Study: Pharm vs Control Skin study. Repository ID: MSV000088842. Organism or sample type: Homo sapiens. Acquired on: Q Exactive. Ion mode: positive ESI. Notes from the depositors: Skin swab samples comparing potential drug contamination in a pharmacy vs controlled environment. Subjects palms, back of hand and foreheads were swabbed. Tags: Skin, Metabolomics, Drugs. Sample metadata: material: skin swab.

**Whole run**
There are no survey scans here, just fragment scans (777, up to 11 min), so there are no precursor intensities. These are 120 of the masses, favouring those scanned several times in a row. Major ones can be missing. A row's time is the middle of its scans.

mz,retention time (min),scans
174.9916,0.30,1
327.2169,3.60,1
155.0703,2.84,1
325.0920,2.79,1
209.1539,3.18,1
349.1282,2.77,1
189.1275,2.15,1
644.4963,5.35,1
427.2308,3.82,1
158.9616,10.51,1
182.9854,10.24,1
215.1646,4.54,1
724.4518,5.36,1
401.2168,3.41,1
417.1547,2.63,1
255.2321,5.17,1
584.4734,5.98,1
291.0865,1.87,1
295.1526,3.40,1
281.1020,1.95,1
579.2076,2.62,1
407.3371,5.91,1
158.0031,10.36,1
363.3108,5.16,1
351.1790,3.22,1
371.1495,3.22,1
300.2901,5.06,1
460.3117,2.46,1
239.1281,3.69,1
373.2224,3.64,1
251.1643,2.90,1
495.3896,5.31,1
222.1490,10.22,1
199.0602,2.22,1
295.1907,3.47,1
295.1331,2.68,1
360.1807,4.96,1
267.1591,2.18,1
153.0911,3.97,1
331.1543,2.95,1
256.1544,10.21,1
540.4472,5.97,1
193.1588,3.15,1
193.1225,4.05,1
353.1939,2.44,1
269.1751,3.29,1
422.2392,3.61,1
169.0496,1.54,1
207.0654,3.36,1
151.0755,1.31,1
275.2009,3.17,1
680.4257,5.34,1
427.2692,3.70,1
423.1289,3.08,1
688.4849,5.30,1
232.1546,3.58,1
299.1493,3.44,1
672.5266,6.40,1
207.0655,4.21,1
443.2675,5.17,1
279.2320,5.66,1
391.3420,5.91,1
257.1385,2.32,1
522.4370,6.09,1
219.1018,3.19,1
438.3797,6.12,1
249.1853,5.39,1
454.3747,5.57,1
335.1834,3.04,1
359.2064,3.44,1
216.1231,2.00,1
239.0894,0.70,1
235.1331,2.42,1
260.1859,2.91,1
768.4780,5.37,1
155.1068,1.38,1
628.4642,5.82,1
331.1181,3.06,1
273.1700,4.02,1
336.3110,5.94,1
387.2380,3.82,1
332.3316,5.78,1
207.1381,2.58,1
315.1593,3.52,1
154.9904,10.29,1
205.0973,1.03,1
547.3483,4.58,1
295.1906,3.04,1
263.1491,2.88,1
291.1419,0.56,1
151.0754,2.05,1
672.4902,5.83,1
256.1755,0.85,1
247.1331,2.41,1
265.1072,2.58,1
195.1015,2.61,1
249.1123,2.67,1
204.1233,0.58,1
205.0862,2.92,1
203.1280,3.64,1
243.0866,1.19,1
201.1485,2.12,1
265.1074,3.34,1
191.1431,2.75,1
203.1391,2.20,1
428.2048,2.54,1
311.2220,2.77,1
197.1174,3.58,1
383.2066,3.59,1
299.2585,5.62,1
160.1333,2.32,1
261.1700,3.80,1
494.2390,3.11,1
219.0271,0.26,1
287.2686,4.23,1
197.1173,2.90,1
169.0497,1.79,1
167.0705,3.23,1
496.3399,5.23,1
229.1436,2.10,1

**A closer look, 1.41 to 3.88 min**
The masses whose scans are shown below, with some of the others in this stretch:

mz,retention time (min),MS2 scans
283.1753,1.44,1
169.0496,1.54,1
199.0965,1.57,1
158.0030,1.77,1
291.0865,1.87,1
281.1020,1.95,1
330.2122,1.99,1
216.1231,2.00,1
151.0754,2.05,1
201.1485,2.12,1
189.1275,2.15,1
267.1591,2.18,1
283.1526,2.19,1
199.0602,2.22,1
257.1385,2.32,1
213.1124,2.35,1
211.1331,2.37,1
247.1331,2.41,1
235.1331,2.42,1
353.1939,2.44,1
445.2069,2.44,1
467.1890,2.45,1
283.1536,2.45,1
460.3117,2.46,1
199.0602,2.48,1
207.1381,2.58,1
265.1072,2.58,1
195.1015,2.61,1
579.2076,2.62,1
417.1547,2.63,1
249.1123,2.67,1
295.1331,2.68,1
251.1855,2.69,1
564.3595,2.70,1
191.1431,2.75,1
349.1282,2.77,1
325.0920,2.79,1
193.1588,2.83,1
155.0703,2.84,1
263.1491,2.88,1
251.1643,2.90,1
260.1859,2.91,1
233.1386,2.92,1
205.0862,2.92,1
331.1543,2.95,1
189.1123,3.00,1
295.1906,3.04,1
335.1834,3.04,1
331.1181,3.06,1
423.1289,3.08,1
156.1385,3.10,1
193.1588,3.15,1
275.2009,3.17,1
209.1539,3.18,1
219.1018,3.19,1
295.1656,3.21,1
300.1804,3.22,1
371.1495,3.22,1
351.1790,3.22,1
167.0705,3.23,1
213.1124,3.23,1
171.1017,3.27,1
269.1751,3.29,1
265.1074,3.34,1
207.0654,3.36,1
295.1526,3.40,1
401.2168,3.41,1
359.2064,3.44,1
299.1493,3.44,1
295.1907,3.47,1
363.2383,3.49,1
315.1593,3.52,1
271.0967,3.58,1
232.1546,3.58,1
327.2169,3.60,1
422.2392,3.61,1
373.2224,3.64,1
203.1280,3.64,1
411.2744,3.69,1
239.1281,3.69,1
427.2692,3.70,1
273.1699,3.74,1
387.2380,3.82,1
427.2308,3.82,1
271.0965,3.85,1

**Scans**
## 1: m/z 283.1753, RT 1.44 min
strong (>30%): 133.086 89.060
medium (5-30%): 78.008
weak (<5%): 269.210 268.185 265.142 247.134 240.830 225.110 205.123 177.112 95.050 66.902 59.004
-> Likely Hexaethylene glycol, OCCOCCOCCOCCOCCOCCO (C12H26O7, [M+H]+). Confidence 0.81. Class: Organooxygen compounds.
Fragment ions:
177.112 C8H17O4+ (*CCOCCOCCOCCO)
133.086 C6H13O3+ (*CCOCCOCCO)
89.060 C4H9O2+ (*CCOCCO)
Ranked candidates for C12H26O7 [M+H]+:
Hexaethylene glycol, OCCOCCOCCOCCOCCOCCO 81%
other 19%

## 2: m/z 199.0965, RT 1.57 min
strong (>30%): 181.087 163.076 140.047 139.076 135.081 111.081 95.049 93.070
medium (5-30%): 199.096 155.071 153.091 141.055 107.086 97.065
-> Ion C10H15O4+, likely [M+H]+ of C10H14O4; structure open. This scan alone may not settle the call. Confidence 0.81.
Fragment ions:
199.096 C10H15O4+ (precursor)
181.087 C10H13O3+ (loss of H2O)
163.076 C10H11O2+ (loss of 2 H2O)
155.071 C8H11O3+ (loss of C2H4O)
153.091 C9H13O2+ (loss of CH2O2)
141.055 C7H9O3+ (loss of C3H6O)
140.047 C7H8O3+•
139.076 C8H11O2+ (loss of C2H4O2)
135.081 C9H11O+ (loss of CH2O2 + H2O)
111.081 C7H11O+ (loss of C3H4O3)
107.086 C8H11+ (loss of C2H4O4)
97.065 C6H9O+ (loss of C4H6O3)
95.049 C6H7O+ (loss of C4H8O3)
93.070 C7H9+ (loss of C3H6O4)

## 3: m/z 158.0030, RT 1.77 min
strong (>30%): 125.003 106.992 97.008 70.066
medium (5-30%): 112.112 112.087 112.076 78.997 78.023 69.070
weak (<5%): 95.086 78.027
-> No confident formula. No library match.

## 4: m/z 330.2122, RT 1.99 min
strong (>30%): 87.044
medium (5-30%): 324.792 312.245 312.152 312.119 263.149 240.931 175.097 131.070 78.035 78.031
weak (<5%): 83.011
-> Fragments with one fitting formula: 87.044 C4H7O2+. No confident formula. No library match.

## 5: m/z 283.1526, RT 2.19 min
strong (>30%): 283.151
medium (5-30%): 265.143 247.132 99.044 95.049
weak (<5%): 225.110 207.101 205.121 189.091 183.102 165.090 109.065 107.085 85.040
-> Mass differences fit H2O to 265.143, 2 H2O to 247.132. Fragments with one fitting formula: 109.065 C7H9O+, 107.085 C8H11+, 99.044 C5H7O2+, 95.049 C6H7O+, 85.040 C3H5N2O+. No confident formula. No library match.

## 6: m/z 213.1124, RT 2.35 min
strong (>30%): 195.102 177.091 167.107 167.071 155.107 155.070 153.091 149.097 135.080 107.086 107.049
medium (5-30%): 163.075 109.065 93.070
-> Ion formula C11H17O4+; adduct and structure open. This scan alone may not settle the call. Confidence 0.98.
Fragment ions:
195.102 C11H15O3+ (loss of H2O)
177.091 C11H13O2+ (loss of 2 H2O)
167.107 C10H15O2+ (loss of CH2O2)
167.071 C9H11O3+ (loss of C2H6O)
163.075 C10H11O2+
155.107 C9H15O2+ (loss of C2H2O2)
155.070 C8H11O3+ (loss of C3H6O)
153.091 C9H13O2+ (loss of C2H4O2)
149.097 C10H13O+ (loss of CH2O2 + H2O)
135.080 C9H11O+ (loss of C2H6O3)
109.065 C7H9O+ (loss of C4H8O3)
107.086 C8H11+ (loss of C3H6O4)
107.049 C7H7O+ (loss of C4H10O3)
93.070 C7H9+ (loss of C4H8O4)

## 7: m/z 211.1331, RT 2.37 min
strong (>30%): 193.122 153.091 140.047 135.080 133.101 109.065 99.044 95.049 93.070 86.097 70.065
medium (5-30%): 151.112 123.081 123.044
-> Mass differences fit H2O to 193.122, C2H4O2 to 151.112. Fragments with one fitting formula: 153.091 C9H13O2+, 151.112 C10H15O+, 135.080 C9H11O+, 133.101 C10H13+, 123.081 C8H11O+, 123.044 C7H7O2+, 109.065 C7H9O+, 99.044 C5H7O2+, 95.049 C6H7O+, 93.070 C7H9+, 86.097 C5H12N+. Possible markers: 86.097 (leucine or isoleucine immonium). No confident formula. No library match.

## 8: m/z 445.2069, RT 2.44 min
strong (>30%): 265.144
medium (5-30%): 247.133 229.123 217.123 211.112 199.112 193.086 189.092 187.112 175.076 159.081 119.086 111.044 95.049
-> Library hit: CC(C=CC1(O)C2(C)COC1(C)CC(OC1OC(CO)C(O)C(O)C1O)C2)=CC(=O)O; C21H32O10; [M+H]+. Regioisomers cannot be ruled out by MS2. Class: Lipids and lipid-like molecules / Prenol lipids.
Fragment ions:
265.144 C15H21O4+ (loss of C6H12O6)
247.133 C15H19O3+ (loss of C6H14O7)
229.123 C15H17O2+
217.123 C14H17O2+
211.112 C15H15O+
199.112 C14H15O+
193.086 C11H13O3+
189.092 C12H13O2+
187.112 C13H15O+
175.076 C11H11O2+
159.081 C11H11O+
119.086 C9H11+
111.044 C6H7O2+
95.049 C6H7O+

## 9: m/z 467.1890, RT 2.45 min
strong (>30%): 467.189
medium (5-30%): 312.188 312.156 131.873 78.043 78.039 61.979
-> Appears at about the same time as scan 8, and the two masses fit one molecule, C21H32O10, as [M+H]+ there and [M+Na]+ here. The ion is then C21H32NaO10+.

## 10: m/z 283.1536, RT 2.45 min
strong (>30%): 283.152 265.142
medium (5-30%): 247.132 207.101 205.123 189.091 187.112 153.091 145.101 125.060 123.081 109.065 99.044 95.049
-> Mass differences fit H2O to 265.142, 2 H2O to 247.132. Fragments with one fitting formula: 153.091 C9H13O2+, 145.101 C11H13+, 125.060 C7H9O2+, 123.081 C8H11O+, 109.065 C7H9O+, 99.044 C5H7O2+, 95.049 C6H7O+. No confident formula. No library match.

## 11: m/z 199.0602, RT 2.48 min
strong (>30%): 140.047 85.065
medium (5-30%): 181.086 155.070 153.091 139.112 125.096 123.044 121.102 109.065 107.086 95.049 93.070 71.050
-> [M+H]+ of C9H10O5; a weak lead is Syringic acid, COc1cc(C(=O)O)cc(OC)c1O or something close to it. Confidence 0.54. Class: Benzene and substituted derivatives.
Fragment ions:
155.070 C8H11O3+ (loss of CO2)
140.047 C7H8O3+•
123.044 C7H7O2+ (loss of C2H4O3)
109.065 C7H9O+ (loss of C2H2O4)
95.049 C6H7O+ (loss of C3H4O4)
93.070 C7H9+ (loss of C2H2O5)
85.065 C5H9O+ (loss of C4H2O4)
71.050 C4H7O+ (loss of C5H4O4)
Ranked candidates for C9H10O5 [M+H]+:
Syringic acid, COc1cc(C(=O)O)cc(OC)c1O 42%
3-Hydroxy-4,5-dimethoxybenzoic acid, COc1cc(C(=O)O)cc(O)c1OC 12%
other 46%

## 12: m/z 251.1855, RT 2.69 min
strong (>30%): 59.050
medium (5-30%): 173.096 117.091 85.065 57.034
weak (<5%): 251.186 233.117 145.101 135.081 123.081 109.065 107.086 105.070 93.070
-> Ion C12H27O5+, likely [M+H]+ of C12H26O5; structure open. Confidence 0.96. Class: Organooxygen compounds.
Fragment ions:
251.186 C12H27O5+ (precursor)
135.081 C9H11O+
123.081 C8H11O+
117.091 C6H13O2+ (loss of C6H14O3)
85.065 C5H9O+
59.050 C3H7O+ (loss of C9H20O4)
57.034 C3H5O+
Ranked candidates for C12H26O5 [M+H]+:
Tetrapropylene glycol, CC(O)COC(C)COC(C)COC(C)CO 48%
CC(O)COCC(C)OC(C)COCC(C)O 5%
1-[2-[2-(2-hydroxypropoxy)propoxy]propoxy]propan-2-ol, CC(O)COCC(C)OCC(C)OCC(C)O 4%
CC(O)COC(C)COCC(C)OCC(C)O 4%
other 39%

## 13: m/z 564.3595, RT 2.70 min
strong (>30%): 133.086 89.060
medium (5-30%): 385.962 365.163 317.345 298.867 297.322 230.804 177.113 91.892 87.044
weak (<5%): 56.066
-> Ion formula C24H54NO13+; adduct and structure open. Another ion of the same compound would help confirm this. Confidence 0.97.
Fragment ions:
133.086 C6H13O3+
89.060 C4H9O2+
87.044 C4H7O2+

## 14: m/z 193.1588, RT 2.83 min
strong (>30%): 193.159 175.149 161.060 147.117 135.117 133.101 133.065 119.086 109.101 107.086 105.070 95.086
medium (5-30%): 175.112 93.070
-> Ion formula C13H21O+; adduct and structure open. Confidence 1.00.
Fragment ions:
193.159 C13H21O+ (precursor)
175.149 C13H19+ (loss of H2O)
147.117 C11H15+ (loss of C2H6O)
135.117 C10H15+ (loss of C3H6O)
133.101 C10H13+ (loss of C3H8O)
119.086 C9H11+ (loss of C4H10O)
109.101 C8H13+ (loss of C5H8O)
107.086 C8H11+ (loss of C5H10O)
105.070 C8H9+ (loss of C5H12O)
95.086 C7H11+ (loss of C6H10O)
93.070 C7H9+ (loss of C6H12O)

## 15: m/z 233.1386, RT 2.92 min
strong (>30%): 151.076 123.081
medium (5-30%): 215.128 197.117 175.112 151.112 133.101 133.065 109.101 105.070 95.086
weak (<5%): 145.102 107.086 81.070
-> Ion C11H21O5+, likely [M+H]+ of C11H20O5; structure open. Confidence 0.96.
Fragment ions:
215.128 C11H19O4+ (loss of H2O)
197.117 C11H17O3+ (loss of 2 H2O)
151.112 C10H15O+
151.076 C9H11O2+
133.101 C10H13+
133.065 C9H9O+
123.081 C8H11O+
109.101 C8H13+ (loss of C3H8O5)
107.086 C8H11+
105.070 C8H9+
95.086 C7H11+ (loss of C4H10O5)
81.070 C6H9+ (loss of C5H12O5)

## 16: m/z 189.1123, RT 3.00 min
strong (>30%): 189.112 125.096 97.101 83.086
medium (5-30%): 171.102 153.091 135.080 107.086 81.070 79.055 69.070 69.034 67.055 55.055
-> Ion C9H17O4+, likely [M+H]+ of C9H16O4; structure open. Confidence 0.98. Class: Fatty Acyls.
Fragment ions:
189.112 C9H17O4+ (precursor)
171.102 C9H15O3+ (loss of H2O)
153.091 C9H13O2+ (loss of 2 H2O)
135.080 C9H11O+ (loss of 3 H2O)
125.096 C8H13O+ (loss of CH2O2 + H2O)
107.086 C8H11+
97.101 C7H13+ (loss of C2H4O4)
83.086 C6H11+ (loss of C3H6O4)
81.070 C6H9+ (loss of C3H8O4)
79.055 C6H7+
69.070 C5H9+ (loss of C4H8O4)
69.034 C4H5O+ (loss of C5H12O3)
67.055 C5H7+ (loss of C4H10O4)
55.055 C4H7+ (loss of C5H10O4)
Ranked candidates for C9H16O4 [M+H]+:
Azelaic acid, O=C(O)CCCCCCCC(=O)O 26%
3-ethylheptanedioic acid, CCC(CCCC(=O)O)CC(=O)O 3%
3,4-dimethylheptanedioic acid, CC(CCC(=O)O)C(C)CC(=O)O 3%
other 68%

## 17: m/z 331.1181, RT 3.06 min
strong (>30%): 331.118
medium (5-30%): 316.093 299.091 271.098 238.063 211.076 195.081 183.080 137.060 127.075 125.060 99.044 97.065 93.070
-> Best ion formula, uncertain: C18H19O6+. Confidence 0.81.
Fragment ions:
331.118 C18H19O6+ (precursor)
299.091 C17H15O5+ (loss of CH4O)
271.098 C16H15O4+ (loss of C2H4O2)
238.063 C15H10O3+•
211.076 C14H11O2+ (loss of C4H8O4)
195.081 C14H11O+ (loss of C4H8O5)
183.080 C13H11O+ (loss of C5H8O5)
137.060 C8H9O2+ (loss of C10H10O4)
127.075 C7H11O2+
125.060 C7H9O2+
99.044 C5H7O2+
97.065 C6H9O+
93.070 C7H9+

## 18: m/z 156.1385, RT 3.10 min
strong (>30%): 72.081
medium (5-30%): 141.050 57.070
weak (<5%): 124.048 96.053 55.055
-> Ion formula C9H18NO+; adduct and structure open. Confidence 1.00.
Fragment ions:
72.081 C4H10N+ (loss of C5H8O)
57.070 C4H9+ (loss of C5H9NO)

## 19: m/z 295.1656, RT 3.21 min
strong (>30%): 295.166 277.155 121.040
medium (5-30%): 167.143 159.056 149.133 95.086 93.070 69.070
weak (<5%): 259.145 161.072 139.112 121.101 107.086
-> Ion C15H23N2O4+, likely [M+H]+ of C15H22N2O4; structure open. Confidence 0.86.
Fragment ions:
295.166 C15H23N2O4+ (precursor)
277.155 C15H21N2O3+ (loss of H2O)
259.145 C15H19N2O2+ (loss of 2 H2O)
167.143 C11H19O+ (loss of C4H4N2O3)
159.056 C9H7N2O+
149.133 C11H17+ (loss of C4H6N2O4)
121.101 C9H13+ (loss of C6H10N2O4)
121.040 C6H5N2O+ (loss of C9H18O3)
107.086 C8H11+ (loss of C7H12N2O4)
95.086 C7H11+
93.070 C7H9+
69.070 C5H9+

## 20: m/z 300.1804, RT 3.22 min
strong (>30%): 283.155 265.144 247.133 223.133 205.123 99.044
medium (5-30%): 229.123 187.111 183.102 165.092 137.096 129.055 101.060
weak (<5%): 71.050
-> Ion C15H26NO5+, likely [M+NH4]+ of C15H22O5; structure open. Confidence 0.99.
Fragment ions:
283.155 C15H23O5+ (loss of NH3)
265.144 C15H21O4+ (loss of H2O + NH3)
247.133 C15H19O3+ (loss of 2 H2O + NH3)
229.123 C15H17O2+
223.133 C13H19O3+ (loss of C2H7NO2)
205.123 C13H17O2+
187.111 C13H15O+
183.102 C10H15O3+ (loss of C5H11NO2)
165.092 C10H13O2+ (loss of C5H13NO3)
137.096 C9H13O+ (loss of C6H13NO4)
129.055 C6H9O3+ (loss of C9H17NO2)
101.060 C5H9O2+ (loss of C10H17NO3)
99.044 C5H7O2+
71.050 C4H7O+
Ranked candidates for C15H22O5 [M+NH4]+:
2,5,8,11,14-Pentadecanepentone, CC(=O)CCC(=O)CCC(=O)CCC(=O)CCC(C)=O 13%
other 87%

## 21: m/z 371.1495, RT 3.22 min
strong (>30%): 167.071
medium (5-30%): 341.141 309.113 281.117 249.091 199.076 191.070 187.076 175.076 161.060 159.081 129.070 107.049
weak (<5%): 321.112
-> Best ion formula, uncertain: C21H23O6+. Confidence 0.88.
Fragment ions:
321.112 C20H17O4+
309.113 C19H17O4+ (loss of C2H6O2)
281.117 C18H17O3+ (loss of C3H6O3)
249.091 C17H13O2+ (loss of C4H10O4)
199.076 C13H11O2+ (loss of C8H12O4)
191.070 C11H11O3+ (loss of C10H12O3)
187.076 C12H11O2+ (loss of C9H12O4)
175.076 C11H11O2+ (loss of C10H12O4)
167.071 C9H11O3+
161.060 C10H9O2+
159.081 C11H11O+
129.070 C10H9+
107.049 C7H7O+

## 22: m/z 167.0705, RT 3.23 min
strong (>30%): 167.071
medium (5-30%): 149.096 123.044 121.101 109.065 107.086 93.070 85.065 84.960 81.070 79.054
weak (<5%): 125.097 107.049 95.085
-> Ion formula C9H11O3+; adduct and structure open. May be an in-source fragment. Confidence 1.00.
Fragment ions:
167.071 C9H11O3+ (precursor)
123.044 C7H7O2+ (loss of C2H4O)
109.065 C7H9O+ (loss of C2H2O2)
107.049 C7H7O+ (loss of C2H4O2)
95.085 C7H11+ (loss of C2O3)
93.070 C7H9+ (loss of C2H2O3)
85.065 C5H9O+ (loss of C4H2O2)
81.070 C6H9+ (loss of C3H2O3)
79.054 C6H7+ (loss of C3H4O3)

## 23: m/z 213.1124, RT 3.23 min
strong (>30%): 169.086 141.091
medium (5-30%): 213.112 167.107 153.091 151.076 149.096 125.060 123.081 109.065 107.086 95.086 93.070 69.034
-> Ion formula C11H17O4+; adduct and structure open. Confidence 1.00.
Fragment ions:
213.112 C11H17O4+ (precursor)
169.086 C9H13O3+ (loss of C2H4O)
167.107 C10H15O2+ (loss of CH2O2)
153.091 C9H13O2+ (loss of C2H4O2)
151.076 C9H11O2+ (loss of C2H6O2)
149.096 C10H13O+ (loss of CH2O2 + H2O)
141.091 C8H13O2+ (loss of C3H4O2)
125.060 C7H9O2+ (loss of C4H8O2)
123.081 C8H11O+ (loss of C3H6O3)
109.065 C7H9O+ (loss of C4H8O3)
107.086 C8H11+ (loss of C3H6O4)
95.086 C7H11+ (loss of C4H6O4)
93.070 C7H9+ (loss of C4H8O4)
69.034 C4H5O+ (loss of C7H12O3)

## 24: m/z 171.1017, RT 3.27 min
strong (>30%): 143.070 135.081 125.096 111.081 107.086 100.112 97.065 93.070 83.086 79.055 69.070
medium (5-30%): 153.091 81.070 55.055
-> Ion C9H15O3+, likely [M+H]+ of C9H14O3; structure open. Confidence 0.87.
Fragment ions:
153.091 C9H13O2+ (loss of H2O)
143.070 C7H11O3+ (loss of C2H4)
135.081 C9H11O+ (loss of 2 H2O)
125.096 C8H13O+ (loss of CH2O2)
111.081 C7H11O+ (loss of C2H4O2)
107.086 C8H11+ (loss of CH2O2 + H2O)
97.065 C6H9O+ (loss of C3H6O2)
93.070 C7H9+ (loss of C2H6O3)
83.086 C6H11+ (loss of C3H4O3)
81.070 C6H9+ (loss of C3H6O3)
79.055 C6H7+ (loss of C3H8O3)
69.070 C5H9+ (loss of C4H6O3)
55.055 C4H7+ (loss of C5H8O3)

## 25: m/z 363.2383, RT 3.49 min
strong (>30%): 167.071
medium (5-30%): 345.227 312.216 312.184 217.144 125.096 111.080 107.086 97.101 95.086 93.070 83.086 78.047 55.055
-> Ion C18H35O7+, likely [M+H]+ of C18H34O7; structure open. Confidence 0.96.
Fragment ions:
345.227 C18H33O6+ (loss of H2O)
217.144 C11H21O4+ (loss of C7H14O3)
167.071 C9H11O3+
125.096 C8H13O+
111.080 C7H11O+
107.086 C8H11+
97.101 C7H13+
95.086 C7H11+
93.070 C7H9+
83.086 C6H11+
78.047 C6H6+•
55.055 C4H7+

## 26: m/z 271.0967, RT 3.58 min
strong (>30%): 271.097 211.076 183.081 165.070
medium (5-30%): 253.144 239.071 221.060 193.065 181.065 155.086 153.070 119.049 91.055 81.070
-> [M+H]+ of C16H14O4; a weak lead is COc1cc(C=Cc2ccc(O)c(C=O)c2)ccc1O or something close to it. Confidence 0.50. Class: Stilbenes.
Fragment ions:
271.097 C16H15O4+ (precursor)
239.071 C15H11O3+ (loss of CH4O)
221.060 C15H9O2+
211.076 C14H11O2+ (loss of C2H4O2)
193.065 C14H9O+ (loss of C2H6O3)
183.081 C13H11O+ (loss of C3H4O3)
181.065 C13H9O+ (loss of C3H6O3)
165.070 C13H9+ (loss of C3H6O4)
155.086 C12H11+ (loss of C4H4O4)
153.070 C12H9+ (loss of C4H6O4)
119.049 C8H7O+ (loss of C8H8O3)
91.055 C7H7+ (loss of C9H8O4)
81.070 C6H9+ (loss of C10H6O4)
Ranked candidates for C16H14O4 [M+H]+:
COc1cc(C=Cc2ccc(O)c(C=O)c2)ccc1O 12%
COc1cc(C=Cc2ccc(O)cc2)cc(C=O)c1O (in silico) 5%
other 83%

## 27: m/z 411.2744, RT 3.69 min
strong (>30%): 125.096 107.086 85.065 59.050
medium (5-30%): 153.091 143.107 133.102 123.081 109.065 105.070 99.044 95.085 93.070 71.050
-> Ion formula C23H39O6+; adduct and structure open. Confidence 1.00.
Fragment ions:
153.091 C9H13O2+
143.107 C8H15O2+
133.102 C10H13+
125.096 C8H13O+
123.081 C8H11O+
109.065 C7H9O+
107.086 C8H11+
105.070 C8H9+
99.044 C5H7O2+
95.085 C7H11+
93.070 C7H9+
85.065 C5H9O+
71.050 C4H7O+
59.050 C3H7O+

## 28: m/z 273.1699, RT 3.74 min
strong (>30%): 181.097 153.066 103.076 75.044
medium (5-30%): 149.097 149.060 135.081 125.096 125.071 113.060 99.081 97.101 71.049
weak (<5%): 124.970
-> Ion C14H25O5+, likely [M+H]+ of C14H24O5; structure open. This scan alone may not settle the call. Confidence 0.79.
Fragment ions:
149.097 C10H13O+
149.060 C9H9O2+
135.081 C9H11O+
125.096 C8H13O+ (loss of C6H12O4)
113.060 C6H9O2+ (loss of C8H16O3)
103.076 C5H11O2+ (loss of C9H14O3)
99.081 C6H11O+ (loss of C8H14O4)
97.101 C7H13+ (loss of C7H12O5)
75.044 C3H7O2+ (loss of C11H18O3)
71.049 C4H7O+

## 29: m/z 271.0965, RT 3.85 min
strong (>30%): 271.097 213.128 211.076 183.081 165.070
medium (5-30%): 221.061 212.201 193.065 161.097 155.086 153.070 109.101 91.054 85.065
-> Ion C16H15O4+, likely [M+H]+ of C16H14O4; structure open. Confidence 0.77.
Fragment ions:
271.097 C16H15O4+ (precursor)
221.061 C15H9O2+
211.076 C14H11O2+ (loss of C2H4O2)
193.065 C14H9O+ (loss of C2H6O3)
183.081 C13H11O+ (loss of C3H4O3)
165.070 C13H9+ (loss of C3H6O4)
155.086 C12H11+ (loss of C4H4O4)
153.070 C12H9+ (loss of C4H6O4)
91.054 C7H7+ (loss of C9H8O4)
85.065 C5H9O+ (loss of C11H6O3)
Ranked candidates for C16H14O4 [M+H]+:
COc1cc(C=Cc2ccc(O)c(C=O)c2)ccc1O 6%
COc1cc(C=Cc2ccc(O)cc2)cc(C=O)c1O (in silico) 5%
other 89%

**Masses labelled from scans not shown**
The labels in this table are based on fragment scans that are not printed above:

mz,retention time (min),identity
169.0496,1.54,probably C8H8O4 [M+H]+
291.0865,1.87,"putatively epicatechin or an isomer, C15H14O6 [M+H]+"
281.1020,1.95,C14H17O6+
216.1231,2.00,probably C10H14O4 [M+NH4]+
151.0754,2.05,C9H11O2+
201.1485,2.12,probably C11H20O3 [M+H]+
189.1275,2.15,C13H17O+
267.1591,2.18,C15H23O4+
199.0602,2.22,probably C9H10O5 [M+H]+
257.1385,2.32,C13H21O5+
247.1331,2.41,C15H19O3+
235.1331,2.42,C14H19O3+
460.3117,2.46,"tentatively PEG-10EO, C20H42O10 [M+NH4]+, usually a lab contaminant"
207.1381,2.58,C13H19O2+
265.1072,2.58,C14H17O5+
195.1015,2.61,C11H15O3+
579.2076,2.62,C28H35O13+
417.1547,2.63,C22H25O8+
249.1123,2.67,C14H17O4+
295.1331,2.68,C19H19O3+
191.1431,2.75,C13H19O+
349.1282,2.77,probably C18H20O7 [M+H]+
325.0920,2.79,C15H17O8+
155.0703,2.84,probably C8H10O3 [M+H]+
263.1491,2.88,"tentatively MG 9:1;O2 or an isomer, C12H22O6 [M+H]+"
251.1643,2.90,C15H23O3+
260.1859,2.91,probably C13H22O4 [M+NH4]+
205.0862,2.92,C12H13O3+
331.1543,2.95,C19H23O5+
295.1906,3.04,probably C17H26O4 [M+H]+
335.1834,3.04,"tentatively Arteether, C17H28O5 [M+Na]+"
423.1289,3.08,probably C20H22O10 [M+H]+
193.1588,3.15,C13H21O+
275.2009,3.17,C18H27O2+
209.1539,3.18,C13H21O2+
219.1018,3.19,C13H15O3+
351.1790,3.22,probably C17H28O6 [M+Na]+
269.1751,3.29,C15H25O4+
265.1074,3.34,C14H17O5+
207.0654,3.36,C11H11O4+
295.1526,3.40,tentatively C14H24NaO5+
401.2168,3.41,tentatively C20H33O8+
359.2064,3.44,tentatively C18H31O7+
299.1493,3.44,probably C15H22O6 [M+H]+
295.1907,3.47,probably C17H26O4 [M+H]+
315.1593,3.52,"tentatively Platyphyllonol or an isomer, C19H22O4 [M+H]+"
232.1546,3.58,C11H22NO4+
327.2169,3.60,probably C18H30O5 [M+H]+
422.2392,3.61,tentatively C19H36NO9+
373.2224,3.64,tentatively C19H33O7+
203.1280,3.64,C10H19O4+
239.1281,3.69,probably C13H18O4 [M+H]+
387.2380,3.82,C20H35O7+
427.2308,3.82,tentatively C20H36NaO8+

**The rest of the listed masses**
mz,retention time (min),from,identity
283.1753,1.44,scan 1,"likely Hexaethylene glycol, C12H26O7 [M+H]+, usually a lab contaminant"
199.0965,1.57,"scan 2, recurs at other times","probably C10H14O4 [M+H]+ (perhaps background, or a peak's tail)"
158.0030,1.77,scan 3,unknown
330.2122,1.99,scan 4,unknown
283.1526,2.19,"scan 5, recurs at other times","unknown (perhaps background, or a peak's tail)"
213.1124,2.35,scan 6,probably C11H17O4+
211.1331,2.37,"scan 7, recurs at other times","unknown (perhaps background, or a peak's tail)"
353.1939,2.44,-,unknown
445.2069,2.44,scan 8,"putatively CC(C=CC1(O)C2(C)COC1(C)CC(OC1OC(CO)C(O)C(O)C1O)C2)=CC(=O)O or an isomer, C21H32O10 [M+H]+"
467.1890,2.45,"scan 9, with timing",probably [M+Na]+ of the molecule that gives 445.2069 (C21H32O10)
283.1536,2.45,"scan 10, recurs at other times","unknown (perhaps background, or a peak's tail)"
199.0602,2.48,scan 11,"tentatively Syringic acid or an isomer, C9H10O5 [M+H]+"
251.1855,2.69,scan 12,probably C12H26O5 [M+H]+
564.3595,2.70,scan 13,probably C24H54NO13+
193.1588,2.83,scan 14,C13H21O+
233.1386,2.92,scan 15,probably C11H20O5 [M+H]+
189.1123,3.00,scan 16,probably C9H16O4 [M+H]+
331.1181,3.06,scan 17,tentatively C18H19O6+
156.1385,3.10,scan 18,C9H18NO+
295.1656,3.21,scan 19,probably C15H22N2O4 [M+H]+
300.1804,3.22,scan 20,probably C15H22O5 [M+NH4]+
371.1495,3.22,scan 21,tentatively C21H23O6+
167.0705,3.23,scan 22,C9H11O3+
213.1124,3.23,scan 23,C11H17O4+
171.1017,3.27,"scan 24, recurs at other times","probably C9H14O3 [M+H]+ (perhaps background, or a peak's tail)"
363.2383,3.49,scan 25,probably C18H34O7 [M+H]+
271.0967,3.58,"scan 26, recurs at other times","tentatively COc1cc(C=Cc2ccc(O)c(C=O)c2)ccc1O or an isomer, C16H14O4 [M+H]+ (perhaps background, or a peak's tail)"
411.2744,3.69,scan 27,C23H39O6+
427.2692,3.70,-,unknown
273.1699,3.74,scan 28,probably C14H24O5 [M+H]+
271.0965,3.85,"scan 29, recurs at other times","probably C16H14O4 [M+H]+ (perhaps background, or a peak's tail)"

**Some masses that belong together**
- At 2.44 min, 2 masses probably come from one molecule, putatively CC(C=CC1(O)C2(C)COC1(C)CC(OC1OC(CO)C(O)C(O)C1O)C2)=CC(=O)O or an isomer (C21H32O10): 445.2069 [M+H]+ and 467.1890 [M+Na]+.